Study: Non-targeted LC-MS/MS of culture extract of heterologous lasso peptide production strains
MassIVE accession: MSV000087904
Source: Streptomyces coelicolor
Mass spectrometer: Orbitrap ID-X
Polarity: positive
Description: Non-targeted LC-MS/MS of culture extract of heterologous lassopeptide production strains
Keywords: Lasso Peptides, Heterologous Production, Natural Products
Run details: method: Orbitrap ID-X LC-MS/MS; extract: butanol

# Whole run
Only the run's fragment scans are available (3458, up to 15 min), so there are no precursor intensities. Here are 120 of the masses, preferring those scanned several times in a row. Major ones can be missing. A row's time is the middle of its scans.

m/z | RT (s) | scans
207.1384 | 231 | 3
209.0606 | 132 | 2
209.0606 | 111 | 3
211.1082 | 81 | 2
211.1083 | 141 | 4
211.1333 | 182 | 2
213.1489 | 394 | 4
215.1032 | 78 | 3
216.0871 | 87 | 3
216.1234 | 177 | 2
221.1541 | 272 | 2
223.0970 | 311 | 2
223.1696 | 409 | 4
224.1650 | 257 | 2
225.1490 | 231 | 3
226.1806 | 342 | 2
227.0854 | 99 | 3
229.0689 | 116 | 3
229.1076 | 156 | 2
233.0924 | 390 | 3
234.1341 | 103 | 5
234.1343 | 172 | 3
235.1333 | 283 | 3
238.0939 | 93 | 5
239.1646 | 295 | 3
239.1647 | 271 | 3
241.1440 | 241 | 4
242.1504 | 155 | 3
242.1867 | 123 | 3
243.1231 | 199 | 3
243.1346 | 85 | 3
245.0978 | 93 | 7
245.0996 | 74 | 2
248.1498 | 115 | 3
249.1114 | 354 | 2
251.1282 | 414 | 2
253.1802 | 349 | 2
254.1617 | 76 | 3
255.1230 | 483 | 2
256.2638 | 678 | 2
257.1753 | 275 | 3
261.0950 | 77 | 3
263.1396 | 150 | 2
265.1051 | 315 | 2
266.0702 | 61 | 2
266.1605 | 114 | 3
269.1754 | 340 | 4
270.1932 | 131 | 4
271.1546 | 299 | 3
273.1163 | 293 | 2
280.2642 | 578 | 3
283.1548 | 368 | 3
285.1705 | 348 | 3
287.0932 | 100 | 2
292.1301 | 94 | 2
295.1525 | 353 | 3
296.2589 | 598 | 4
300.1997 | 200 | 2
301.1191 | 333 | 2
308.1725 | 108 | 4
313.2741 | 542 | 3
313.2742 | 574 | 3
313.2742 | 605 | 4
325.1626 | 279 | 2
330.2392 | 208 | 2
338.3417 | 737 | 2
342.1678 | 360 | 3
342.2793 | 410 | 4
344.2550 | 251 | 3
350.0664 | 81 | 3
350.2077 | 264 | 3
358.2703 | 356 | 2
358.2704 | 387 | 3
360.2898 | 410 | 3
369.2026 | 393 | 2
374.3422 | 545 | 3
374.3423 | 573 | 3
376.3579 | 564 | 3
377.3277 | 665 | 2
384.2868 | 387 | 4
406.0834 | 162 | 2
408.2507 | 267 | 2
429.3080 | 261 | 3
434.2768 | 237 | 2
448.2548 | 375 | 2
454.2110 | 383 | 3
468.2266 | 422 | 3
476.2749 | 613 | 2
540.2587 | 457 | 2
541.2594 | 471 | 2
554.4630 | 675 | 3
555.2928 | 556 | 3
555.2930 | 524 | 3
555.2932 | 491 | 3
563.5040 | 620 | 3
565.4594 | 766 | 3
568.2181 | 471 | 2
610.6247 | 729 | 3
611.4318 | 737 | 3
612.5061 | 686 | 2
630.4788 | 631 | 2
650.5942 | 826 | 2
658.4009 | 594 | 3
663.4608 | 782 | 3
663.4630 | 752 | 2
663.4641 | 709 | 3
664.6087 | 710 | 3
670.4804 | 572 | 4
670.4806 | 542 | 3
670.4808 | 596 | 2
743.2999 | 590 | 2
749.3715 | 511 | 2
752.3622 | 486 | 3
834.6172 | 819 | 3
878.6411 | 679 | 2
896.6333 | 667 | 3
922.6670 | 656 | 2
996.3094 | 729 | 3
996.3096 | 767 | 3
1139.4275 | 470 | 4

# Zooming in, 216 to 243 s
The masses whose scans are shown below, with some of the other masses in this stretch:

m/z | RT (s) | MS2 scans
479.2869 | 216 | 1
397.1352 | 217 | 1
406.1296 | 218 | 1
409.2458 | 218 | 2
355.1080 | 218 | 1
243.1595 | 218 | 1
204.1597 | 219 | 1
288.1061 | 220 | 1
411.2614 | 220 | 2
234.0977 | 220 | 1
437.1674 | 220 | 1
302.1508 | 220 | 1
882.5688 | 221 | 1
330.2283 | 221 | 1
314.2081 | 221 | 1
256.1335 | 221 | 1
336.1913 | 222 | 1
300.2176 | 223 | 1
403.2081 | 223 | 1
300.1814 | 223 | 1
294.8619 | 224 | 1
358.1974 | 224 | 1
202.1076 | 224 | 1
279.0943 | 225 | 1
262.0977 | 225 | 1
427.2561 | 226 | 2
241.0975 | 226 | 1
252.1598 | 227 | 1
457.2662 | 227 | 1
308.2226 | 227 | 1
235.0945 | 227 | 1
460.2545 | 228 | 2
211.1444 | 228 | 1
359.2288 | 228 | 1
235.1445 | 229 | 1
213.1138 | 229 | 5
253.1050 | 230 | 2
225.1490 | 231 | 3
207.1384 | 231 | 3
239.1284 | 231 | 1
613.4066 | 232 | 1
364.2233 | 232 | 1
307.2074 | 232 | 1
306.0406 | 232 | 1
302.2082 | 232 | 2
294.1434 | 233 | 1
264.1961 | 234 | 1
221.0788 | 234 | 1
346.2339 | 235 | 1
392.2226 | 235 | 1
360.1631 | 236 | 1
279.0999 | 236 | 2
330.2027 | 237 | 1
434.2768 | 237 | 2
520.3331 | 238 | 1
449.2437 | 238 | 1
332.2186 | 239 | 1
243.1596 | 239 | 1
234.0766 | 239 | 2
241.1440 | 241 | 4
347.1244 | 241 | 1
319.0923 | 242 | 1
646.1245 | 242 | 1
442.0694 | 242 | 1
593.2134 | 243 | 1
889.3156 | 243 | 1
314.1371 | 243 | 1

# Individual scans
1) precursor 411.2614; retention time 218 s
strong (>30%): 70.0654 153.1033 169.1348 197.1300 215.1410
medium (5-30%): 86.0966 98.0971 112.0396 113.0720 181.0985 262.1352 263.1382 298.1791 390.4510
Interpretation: C20H35N4O5+; most likely C20H34N4O5 as [M+H]+. No structure assigned. Confidence 0.97. Likely class: Polypeptides.
Annotated peaks: 70.0654 C4H8N+; 86.0966 C5H12N+; 98.0971 C6H12N+; 112.0396 C5H6NO2+; 215.1410 C13H17N3+•; 263.1382 C14H19N2O3+; 298.1791 C19H24NO2+

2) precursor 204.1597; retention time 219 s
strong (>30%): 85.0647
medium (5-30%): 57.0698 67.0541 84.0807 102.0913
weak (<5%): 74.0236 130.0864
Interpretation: The ion is C10H22NO3+. Confidence 0.98.
Annotated peaks: 57.0698 C4H9+; 67.0541 C5H7+; 84.0807 C5H10N+; 85.0647 C5H9O+; 102.0913 C5H12NO+

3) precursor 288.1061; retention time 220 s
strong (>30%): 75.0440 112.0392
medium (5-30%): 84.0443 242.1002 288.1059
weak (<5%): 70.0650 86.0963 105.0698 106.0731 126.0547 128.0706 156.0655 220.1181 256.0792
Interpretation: Mass differences fit CH2O2 to 242.1002. Candidate ion formulas, none certain: C10H19NNaO7+, score 0.54; C16H18NO2S+, score 0.45. The first would be C10H19NO7 as [M+Na]+. If C10H19NNaO7+: assigned product ions: 242.1002 C9H17NNaO5+, 156.0655 C7H10NO3+, 128.0706 C6H10NO2+, 112.0392 C5H6NO2+, 84.0443 C4H6NO+, 75.0440 C3H7O2+.

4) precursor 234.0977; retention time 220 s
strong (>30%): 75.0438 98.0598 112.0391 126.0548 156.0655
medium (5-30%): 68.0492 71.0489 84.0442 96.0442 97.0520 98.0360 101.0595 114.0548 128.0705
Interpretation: C9H16NO6+; most likely C9H15NO6 as [M+H]+. No structure assigned. Confidence 0.97.
Annotated peaks: 68.0492 C4H6N+; 71.0489 C4H7O+; 75.0438 C3H7O2+; 84.0442 C4H6NO+; 96.0442 C5H6NO+; 98.0598 C5H8NO+; 101.0595 C5H9O2+; 112.0391 C5H6NO2+; 114.0548 C5H8NO2+; 126.0548 C6H8NO2+; 128.0705 C6H10NO2+; 156.0655 C7H10NO3+

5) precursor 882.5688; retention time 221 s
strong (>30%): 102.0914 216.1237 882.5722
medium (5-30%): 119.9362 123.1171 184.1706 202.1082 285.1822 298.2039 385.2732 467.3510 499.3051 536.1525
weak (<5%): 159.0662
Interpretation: By mass alone: 159.0662 C8H7N4+, 123.1171 C9H15+, 102.0914 C5H12NO+.

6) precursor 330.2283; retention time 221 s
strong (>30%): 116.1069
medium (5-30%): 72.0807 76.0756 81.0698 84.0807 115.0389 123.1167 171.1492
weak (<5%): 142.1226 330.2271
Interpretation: C17H32NO5+; most likely C17H31NO5 as [M+H]+. No structure assigned. Confidence 0.96. Likely class: Fatty Acyls.
Structure candidates for C17H31NO5 [M+H]+, most likely first: COCCN1C(C)(C)CC(OC(=O)CCCC(=O)O)CC1(C)C (in silico), p=0.09; COCCN1C(C)(C)CC(OC(=O)CCC(=O)OC)CC1(C)C (in silico), p=0.06; none of these, p=0.85
Annotated peaks: 72.0807 C4H10N+; 76.0756 C3H10NO+; 81.0698 C6H9+; 84.0807 C5H10N+; 115.0389 C5H7O3+; 116.1069 C6H14NO+; 123.1167 C9H15+; 142.1226 C8H16NO+; 330.2271 C17H32NO5+ precursor

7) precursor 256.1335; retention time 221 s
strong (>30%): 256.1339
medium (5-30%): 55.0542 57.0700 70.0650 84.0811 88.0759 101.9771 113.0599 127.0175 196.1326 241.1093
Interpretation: The ion is C16H18NO2+. Confidence 0.97.
Annotated peaks: 55.0542 C4H7+; 57.0700 C4H9+; 70.0650 C4H8N+; 84.0811 C5H10N+; 88.0759 C4H10NO+; 113.0599 C6H9O2+; 241.1093 C15H15NO2+•; 256.1339 C16H18NO2+ precursor

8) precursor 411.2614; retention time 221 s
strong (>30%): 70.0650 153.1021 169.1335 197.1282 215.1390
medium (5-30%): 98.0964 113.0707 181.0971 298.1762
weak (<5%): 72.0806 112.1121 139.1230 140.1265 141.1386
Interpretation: C20H35N4O5+; most likely C20H34N4O5 as [M+H]+. No structure assigned. Confidence 0.98. Likely class: Polypeptides.
Annotated peaks: 70.0650 C4H8N+; 98.0964 C6H12N+; 112.1121 C7H14N+; 113.0707 C5H9N2O+; 153.1021 C8H13N2O+; 169.1335 C9H17N2O+; 181.0971 C9H13N2O2+; 197.1282 C10H17N2O2+; 215.1390 C10H19N2O3+; 298.1762 C14H24N3O4+

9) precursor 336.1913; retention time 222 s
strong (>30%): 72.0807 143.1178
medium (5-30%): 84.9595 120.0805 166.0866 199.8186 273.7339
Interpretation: C17H26N3O4+; most likely C17H25N3O4 as [M+H]+. No structure assigned. Confidence 0.99. Likely class: Polypeptides.
Structure candidates for C17H25N3O4 [M+H]+, most likely first: Ala-Val-Phe, CC(N)C(=O)NC(C(=O)NC(Cc1ccccc1)C(=O)O)C(C)C, p=0.24; Val-Ala-Phe, CC(NC(=O)C(N)C(C)C)C(=O)NC(Cc1ccccc1)C(=O)O, p=0.22; none of these, p=0.54
Annotated peaks: 72.0807 C4H10N+; 120.0805 C8H10N+; 143.1178 C7H15N2O+; 166.0866 C9H12NO2+

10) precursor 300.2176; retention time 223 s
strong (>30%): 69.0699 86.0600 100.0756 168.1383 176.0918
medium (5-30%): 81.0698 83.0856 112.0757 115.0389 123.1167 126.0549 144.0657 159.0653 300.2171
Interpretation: The ion is C16H30NO4+. Confidence 0.98.
Annotated peaks: 69.0699 C5H9+; 81.0698 C6H9+; 83.0856 C6H11+; 86.0600 C4H8NO+; 100.0756 C5H10NO+; 112.0757 C6H10NO+; 115.0389 C5H7O3+; 123.1167 C9H15+; 126.0549 C6H8NO2+; 144.0657 C6H10NO3+; 159.0653 C7H11O4+; 168.1383 C10H18NO+; 176.0918 C7H14NO4+; 300.2171 C16H30NO4+ precursor

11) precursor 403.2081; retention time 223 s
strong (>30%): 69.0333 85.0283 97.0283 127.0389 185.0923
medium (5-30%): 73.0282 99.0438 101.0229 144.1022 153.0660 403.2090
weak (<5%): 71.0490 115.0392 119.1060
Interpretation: By mass alone: 153.0660 C7H9N2O2+, 144.1022 C7H14NO2+, 127.0389 C6H7O3+, 101.0229 C4H5O3+, 99.0438 C5H7O2+, 97.0283 C5H5O2+, 85.0283 C4H5O2+, 73.0282 C3H5O2+, 69.0333 C4H5O+.

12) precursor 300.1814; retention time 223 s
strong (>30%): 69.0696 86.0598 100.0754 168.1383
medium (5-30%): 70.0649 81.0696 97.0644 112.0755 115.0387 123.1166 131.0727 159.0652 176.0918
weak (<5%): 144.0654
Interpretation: The ion is C15H26NO5+. Confidence 0.94.
Annotated peaks: 69.0696 C5H9+; 70.0649 C4H8N+; 81.0696 C6H9+; 86.0598 C4H8NO+; 97.0644 C6H9O+; 100.0754 C5H10NO+; 112.0755 C6H10NO+; 115.0387 C5H7O3+; 123.1166 C9H15+; 144.0654 C6H10NO3+; 159.0652 C7H11O4+; 168.1383 C10H18NO+; 176.0918 C7H14NO4+

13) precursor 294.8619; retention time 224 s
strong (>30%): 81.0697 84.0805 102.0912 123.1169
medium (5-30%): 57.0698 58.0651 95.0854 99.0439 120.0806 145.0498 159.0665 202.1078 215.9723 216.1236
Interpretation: By mass alone: 84.0805 C5H10N+, 81.0697 C6H9+, 58.0651 C3H8N+, 57.0698 C4H9+.

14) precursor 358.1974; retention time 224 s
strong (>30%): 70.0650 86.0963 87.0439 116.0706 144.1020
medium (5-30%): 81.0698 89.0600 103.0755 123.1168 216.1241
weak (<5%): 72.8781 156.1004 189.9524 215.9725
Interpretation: C16H28N3O6+; most likely C16H27N3O6 as [M+H]+. No structure assigned. Confidence 0.75.
Structure candidates, most likely first: CCC(C)C(NC(=O)C1OC1C(C)=O)C(=O)N1CCCC1C(=O)O as [M+NH4]+, p=0.17; Leu-Glu-Pro, CC(C)CC(N)C(=O)NC(CCC(=O)O)C(=O)N1CCCC1C(=O)O as [M+H]+, p=0.03; Ile-Glu-Pro, CCC(C)C(N)C(=O)NC(CCC(=O)O)C(=O)N1CCCC1C(=O)O as [M+H]+, p=0.03; none of these, p=0.77
Annotated peaks: 70.0650 C4H8N+; 81.0698 C6H9+; 86.0963 C5H12N+; 87.0439 C4H7O2+; 89.0600 C4H9O2+; 103.0755 C5H11O2+; 116.0706 C5H10NO2+; 123.1168 C9H15+; 144.1020 C7H14NO2+

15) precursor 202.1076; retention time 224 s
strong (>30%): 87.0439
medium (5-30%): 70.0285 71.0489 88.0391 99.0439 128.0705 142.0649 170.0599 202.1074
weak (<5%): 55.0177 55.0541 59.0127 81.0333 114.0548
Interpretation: The ion is C9H16NO4+. Confidence 0.99.
Annotated peaks: 55.0541 C4H7+; 59.0127 C2H3O2+; 70.0285 C3H4NO+; 71.0489 C4H7O+; 87.0439 C4H7O2+; 88.0391 C3H6NO2+; 99.0439 C5H7O2+; 128.0705 C6H10NO2+; 202.1074 C9H16NO4+ precursor

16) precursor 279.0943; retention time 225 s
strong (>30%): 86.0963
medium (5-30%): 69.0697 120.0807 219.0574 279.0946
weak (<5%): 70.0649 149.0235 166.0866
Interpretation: By mass alone: 120.0807 C8H10N+, 86.0963 C5H12N+, 69.0697 C5H9+. Candidate ion formulas, none certain: C8H15N4O7+, score 0.15.

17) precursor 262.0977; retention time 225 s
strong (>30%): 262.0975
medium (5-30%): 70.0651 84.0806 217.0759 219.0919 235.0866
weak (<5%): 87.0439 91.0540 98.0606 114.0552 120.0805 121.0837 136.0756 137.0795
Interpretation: C16H12N3O+; most likely C16H11N3O as [M+H]+. No structure assigned.

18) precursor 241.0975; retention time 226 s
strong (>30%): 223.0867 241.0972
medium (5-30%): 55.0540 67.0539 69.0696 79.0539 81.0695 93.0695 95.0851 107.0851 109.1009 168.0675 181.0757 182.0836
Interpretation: C14H13N2O2+; most likely C14H12N2O2 as [M+H]+. No structure assigned. Confidence 0.84.
Annotated peaks: 55.0540 C4H7+; 67.0539 C5H7+; 79.0539 C6H7+; 81.0695 C6H9+; 93.0695 C7H9+; 168.0675 C11H8N2+•; 181.0757 C12H9N2+; 182.0836 C12H10N2+•; 223.0867 C14H11N2O+; 241.0972 C14H13N2O2+ precursor

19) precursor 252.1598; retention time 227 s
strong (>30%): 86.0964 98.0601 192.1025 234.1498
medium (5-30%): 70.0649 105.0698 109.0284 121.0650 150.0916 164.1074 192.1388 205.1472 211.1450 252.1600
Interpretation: C14H22NO3+; most likely C14H21NO3 as [M+H]+. No structure assigned. Confidence 0.72.
Annotated peaks: 70.0649 C4H8N+; 86.0964 C5H12N+; 98.0601 C5H8NO+; 105.0698 C8H9+; 109.0284 C6H5O2+; 121.0650 C8H9O+; 150.0916 C9H12NO+; 164.1074 C10H14NO+; 192.1025 C11H14NO2+; 192.1388 C12H18NO+; 252.1600 C14H22NO3+ precursor

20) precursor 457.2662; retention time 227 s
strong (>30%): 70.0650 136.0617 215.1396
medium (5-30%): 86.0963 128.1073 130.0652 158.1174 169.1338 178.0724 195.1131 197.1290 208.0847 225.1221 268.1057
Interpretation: Tentative composition C21H37N4O7+. Confidence 0.59.
Annotated peaks: 70.0650 C4H8N+; 86.0963 C5H12N+; 128.1073 C7H14NO+; 130.0652 C9H8N+; 158.1174 C8H16NO2+; 169.1338 C9H17N2O+; 195.1131 C10H15N2O2+; 197.1290 C10H17N2O2+; 215.1396 C10H19N2O3+; 268.1057 C12H16N2O5+•

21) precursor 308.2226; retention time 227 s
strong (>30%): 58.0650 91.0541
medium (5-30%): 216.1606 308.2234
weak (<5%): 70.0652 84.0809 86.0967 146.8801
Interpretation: Tentative composition C18H30NO3+. Confidence 0.80.
Annotated peaks: 58.0650 C3H8N+; 70.0652 C4H8N+; 84.0809 C5H10N+; 86.0967 C5H12N+; 91.0541 C7H7+; 308.2234 C18H30NO3+ precursor

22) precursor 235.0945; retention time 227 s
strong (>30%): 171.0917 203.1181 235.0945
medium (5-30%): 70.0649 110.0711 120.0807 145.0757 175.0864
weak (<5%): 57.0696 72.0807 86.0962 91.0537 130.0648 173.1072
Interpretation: By mass alone: 171.0917 C11H11N2+, 145.0757 C9H9N2+, 110.0711 C5H8N3+, 70.0649 C4H8N+.

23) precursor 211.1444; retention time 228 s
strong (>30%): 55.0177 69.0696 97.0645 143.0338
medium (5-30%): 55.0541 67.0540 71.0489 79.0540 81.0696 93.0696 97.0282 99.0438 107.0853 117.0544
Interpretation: C11H19N2O2+; most likely C11H18N2O2 as [M+H]+. No structure assigned. Confidence 0.72.
Annotated peaks: 55.0177 C3H3O+; 55.0541 C4H7+; 67.0540 C5H7+; 69.0696 C5H9+; 71.0489 C4H7O+; 79.0540 C6H7+; 81.0696 C6H9+; 93.0696 C7H9+; 97.0282 C5H5O2+; 97.0645 C6H9O+; 99.0438 C5H7O2+; 107.0853 C8H11+

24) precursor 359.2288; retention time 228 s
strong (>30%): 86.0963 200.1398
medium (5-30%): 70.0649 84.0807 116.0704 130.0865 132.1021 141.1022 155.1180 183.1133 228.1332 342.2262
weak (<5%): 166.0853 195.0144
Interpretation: [M+H]+ of C16H30N4O5; a weak lead is Asn-Ile-Leu, CCC(C)C(NC(=O)C(N)CC(N)=O)C(=O)NC(CC(C)C)C(=O)O or something close to it. Confidence 0.51. Likely class: Polypeptides.
Annotated peaks: 70.0649 C4H8N+; 84.0807 C5H10N+; 86.0963 C5H12N+; 116.0704 C5H10NO2+; 130.0865 C6H12NO2+; 132.1021 C6H14NO2+; 141.1022 C7H13N2O+; 155.1180 C8H15N2O+; 166.0853 C9H12NO2+; 183.1133 C9H15N2O2+; 200.1398 C9H18N3O2+; 228.1332 C10H18N3O3+

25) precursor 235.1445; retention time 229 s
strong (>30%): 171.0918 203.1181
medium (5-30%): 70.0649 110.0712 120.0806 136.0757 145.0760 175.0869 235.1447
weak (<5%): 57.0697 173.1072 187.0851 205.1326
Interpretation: The ion is C13H19N2O2+. Confidence 0.95.
Annotated peaks: 70.0649 C4H8N+; 120.0806 C8H10N+; 136.0757 C8H10NO+; 145.0760 C9H9N2+; 171.0918 C11H11N2+; 173.1072 C11H13N2+; 175.0869 C10H11N2O+; 203.1181 C12H15N2O+; 235.1447 C13H19N2O2+ precursor

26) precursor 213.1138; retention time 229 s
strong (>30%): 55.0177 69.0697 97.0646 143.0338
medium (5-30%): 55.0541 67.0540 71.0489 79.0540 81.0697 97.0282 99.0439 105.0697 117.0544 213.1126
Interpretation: The ion is C11H17O4+. Confidence 1.00.
Annotated peaks: 55.0177 C3H3O+; 55.0541 C4H7+; 67.0540 C5H7+; 69.0697 C5H9+; 71.0489 C4H7O+; 79.0540 C6H7+; 81.0697 C6H9+; 97.0282 C5H5O2+; 97.0646 C6H9O+; 99.0439 C5H7O2+; 105.0697 C8H9+; 117.0544 C5H9O3+; 143.0338 C6H7O4+; 213.1126 C11H17O4+ precursor

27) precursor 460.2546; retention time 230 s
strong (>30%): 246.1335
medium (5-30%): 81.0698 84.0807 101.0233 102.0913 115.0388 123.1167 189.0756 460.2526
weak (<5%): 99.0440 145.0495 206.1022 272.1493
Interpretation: C22H38NO9+; most likely C22H37NO9 as [M+H]+. No structure assigned. Confidence 0.86.
Structure candidates for C22H37NO9 [M+H]+, most likely first: COC(=O)CCC(=O)OC1CC(C)(C)N(CCOC(=O)CCC(=O)OCCO)C(C)(C)C1 (in silico), p=0.20; none of these, p=0.80
Annotated peaks: 81.0698 C6H9+; 84.0807 C5H10N+; 101.0233 C4H5O3+; 102.0913 C5H12NO+; 115.0388 C5H7O3+; 123.1167 C9H15+; 189.0756 C8H13O5+; 206.1022 C8H16NO5+; 246.1335 C11H20NO5+; 272.1493 C13H22NO5+; 460.2526 C22H38NO9+ precursor

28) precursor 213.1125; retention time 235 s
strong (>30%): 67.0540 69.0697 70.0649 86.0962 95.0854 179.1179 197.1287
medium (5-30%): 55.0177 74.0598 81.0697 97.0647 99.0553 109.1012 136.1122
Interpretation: Mass differences fit C5H8O4 to 81.0697, C6H10O4 to 67.0540. By mass alone: 136.1122 C9H14N+, 109.1012 C8H13+, 97.0647 C6H9O+, 95.0854 C7H11+, 81.0697 C6H9+, 74.0598 C3H8NO+, 70.0649 C4H8N+, 69.0697 C5H9+, 67.0540 C5H7+, 55.0177 C3H3O+.

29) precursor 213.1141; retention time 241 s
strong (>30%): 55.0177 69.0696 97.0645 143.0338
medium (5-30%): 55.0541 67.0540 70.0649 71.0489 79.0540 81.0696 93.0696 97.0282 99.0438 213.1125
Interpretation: By mass alone: 93.0696 C7H9+, 81.0696 C6H9+, 79.0540 C6H7+, 70.0649 C4H8N+, 69.0696 C5H9+, 67.0540 C5H7+, 55.0541 C4H7+.

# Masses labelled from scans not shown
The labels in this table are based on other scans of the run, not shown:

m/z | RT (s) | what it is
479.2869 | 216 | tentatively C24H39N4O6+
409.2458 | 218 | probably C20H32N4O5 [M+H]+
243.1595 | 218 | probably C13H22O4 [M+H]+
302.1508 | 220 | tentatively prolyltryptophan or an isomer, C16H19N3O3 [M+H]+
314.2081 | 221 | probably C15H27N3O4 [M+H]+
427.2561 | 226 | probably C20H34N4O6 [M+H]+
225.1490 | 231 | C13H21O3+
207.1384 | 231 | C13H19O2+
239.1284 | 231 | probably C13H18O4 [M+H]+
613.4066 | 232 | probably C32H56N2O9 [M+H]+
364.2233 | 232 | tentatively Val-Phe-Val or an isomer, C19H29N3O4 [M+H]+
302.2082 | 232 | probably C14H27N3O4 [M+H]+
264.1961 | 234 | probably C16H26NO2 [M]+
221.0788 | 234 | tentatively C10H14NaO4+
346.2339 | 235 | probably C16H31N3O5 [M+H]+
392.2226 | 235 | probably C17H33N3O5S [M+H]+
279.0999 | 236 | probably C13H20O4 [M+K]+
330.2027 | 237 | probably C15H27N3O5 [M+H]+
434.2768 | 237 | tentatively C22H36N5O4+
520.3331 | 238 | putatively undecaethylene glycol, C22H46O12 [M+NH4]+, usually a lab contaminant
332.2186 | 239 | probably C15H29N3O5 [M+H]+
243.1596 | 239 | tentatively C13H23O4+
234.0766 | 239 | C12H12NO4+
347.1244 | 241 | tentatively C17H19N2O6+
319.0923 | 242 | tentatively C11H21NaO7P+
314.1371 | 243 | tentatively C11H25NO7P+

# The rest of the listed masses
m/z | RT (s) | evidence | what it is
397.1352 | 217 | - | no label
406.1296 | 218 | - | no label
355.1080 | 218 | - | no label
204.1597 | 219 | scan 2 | C10H22NO3+
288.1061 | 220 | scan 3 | no label
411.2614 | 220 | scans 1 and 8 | probably C20H34N4O5 [M+H]+
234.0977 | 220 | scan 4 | probably C9H15NO6 [M+H]+
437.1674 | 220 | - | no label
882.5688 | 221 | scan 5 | no label
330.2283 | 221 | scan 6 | probably C17H31NO5 [M+H]+
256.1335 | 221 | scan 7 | C16H18NO2+
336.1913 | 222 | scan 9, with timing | probably C17H25N3O4 [M+H]+, though it may just be [M+Na]+ of the molecule that gives 314.2081 (C15H27N3O4)
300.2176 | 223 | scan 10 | C16H30NO4+
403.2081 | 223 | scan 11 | no label
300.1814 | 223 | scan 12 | C15H26NO5+
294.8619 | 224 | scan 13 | no label
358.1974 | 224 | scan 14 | probably C16H27N3O6 [M+H]+
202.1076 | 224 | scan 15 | C9H16NO4+
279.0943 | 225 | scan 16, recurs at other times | no label (perhaps background, or a peak's tail)
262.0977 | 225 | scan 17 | probably C16H11N3O [M+H]+
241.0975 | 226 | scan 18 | probably C14H12N2O2 [M+H]+
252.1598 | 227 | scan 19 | probably C14H21NO3 [M+H]+
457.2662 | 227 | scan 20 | tentatively C21H37N4O7+
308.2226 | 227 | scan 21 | tentatively C18H30NO3+
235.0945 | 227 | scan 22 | no label
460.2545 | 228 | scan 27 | probably C22H37NO9 [M+H]+
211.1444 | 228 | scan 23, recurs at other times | probably C11H18N2O2 [M+H]+ (perhaps background, or a peak's tail)
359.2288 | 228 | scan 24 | tentatively Asn-Ile-Leu or an isomer, C16H30N4O5 [M+H]+
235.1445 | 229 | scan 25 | C13H19N2O2+
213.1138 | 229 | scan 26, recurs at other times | C11H17O4+ (perhaps background, or a peak's tail)
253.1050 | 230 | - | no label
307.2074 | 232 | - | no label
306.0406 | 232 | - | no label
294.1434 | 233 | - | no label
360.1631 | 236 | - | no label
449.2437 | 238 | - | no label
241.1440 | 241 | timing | probably [M+H]+ of the molecule that gives 279.0999 (C13H20O4)
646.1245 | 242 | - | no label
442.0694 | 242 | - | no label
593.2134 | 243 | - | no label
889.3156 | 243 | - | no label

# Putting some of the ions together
- At 236 s, 2 masses probably come from one molecule, C13H20O4: 279.0999 [M+K]+ and 241.1440 [M+H]+.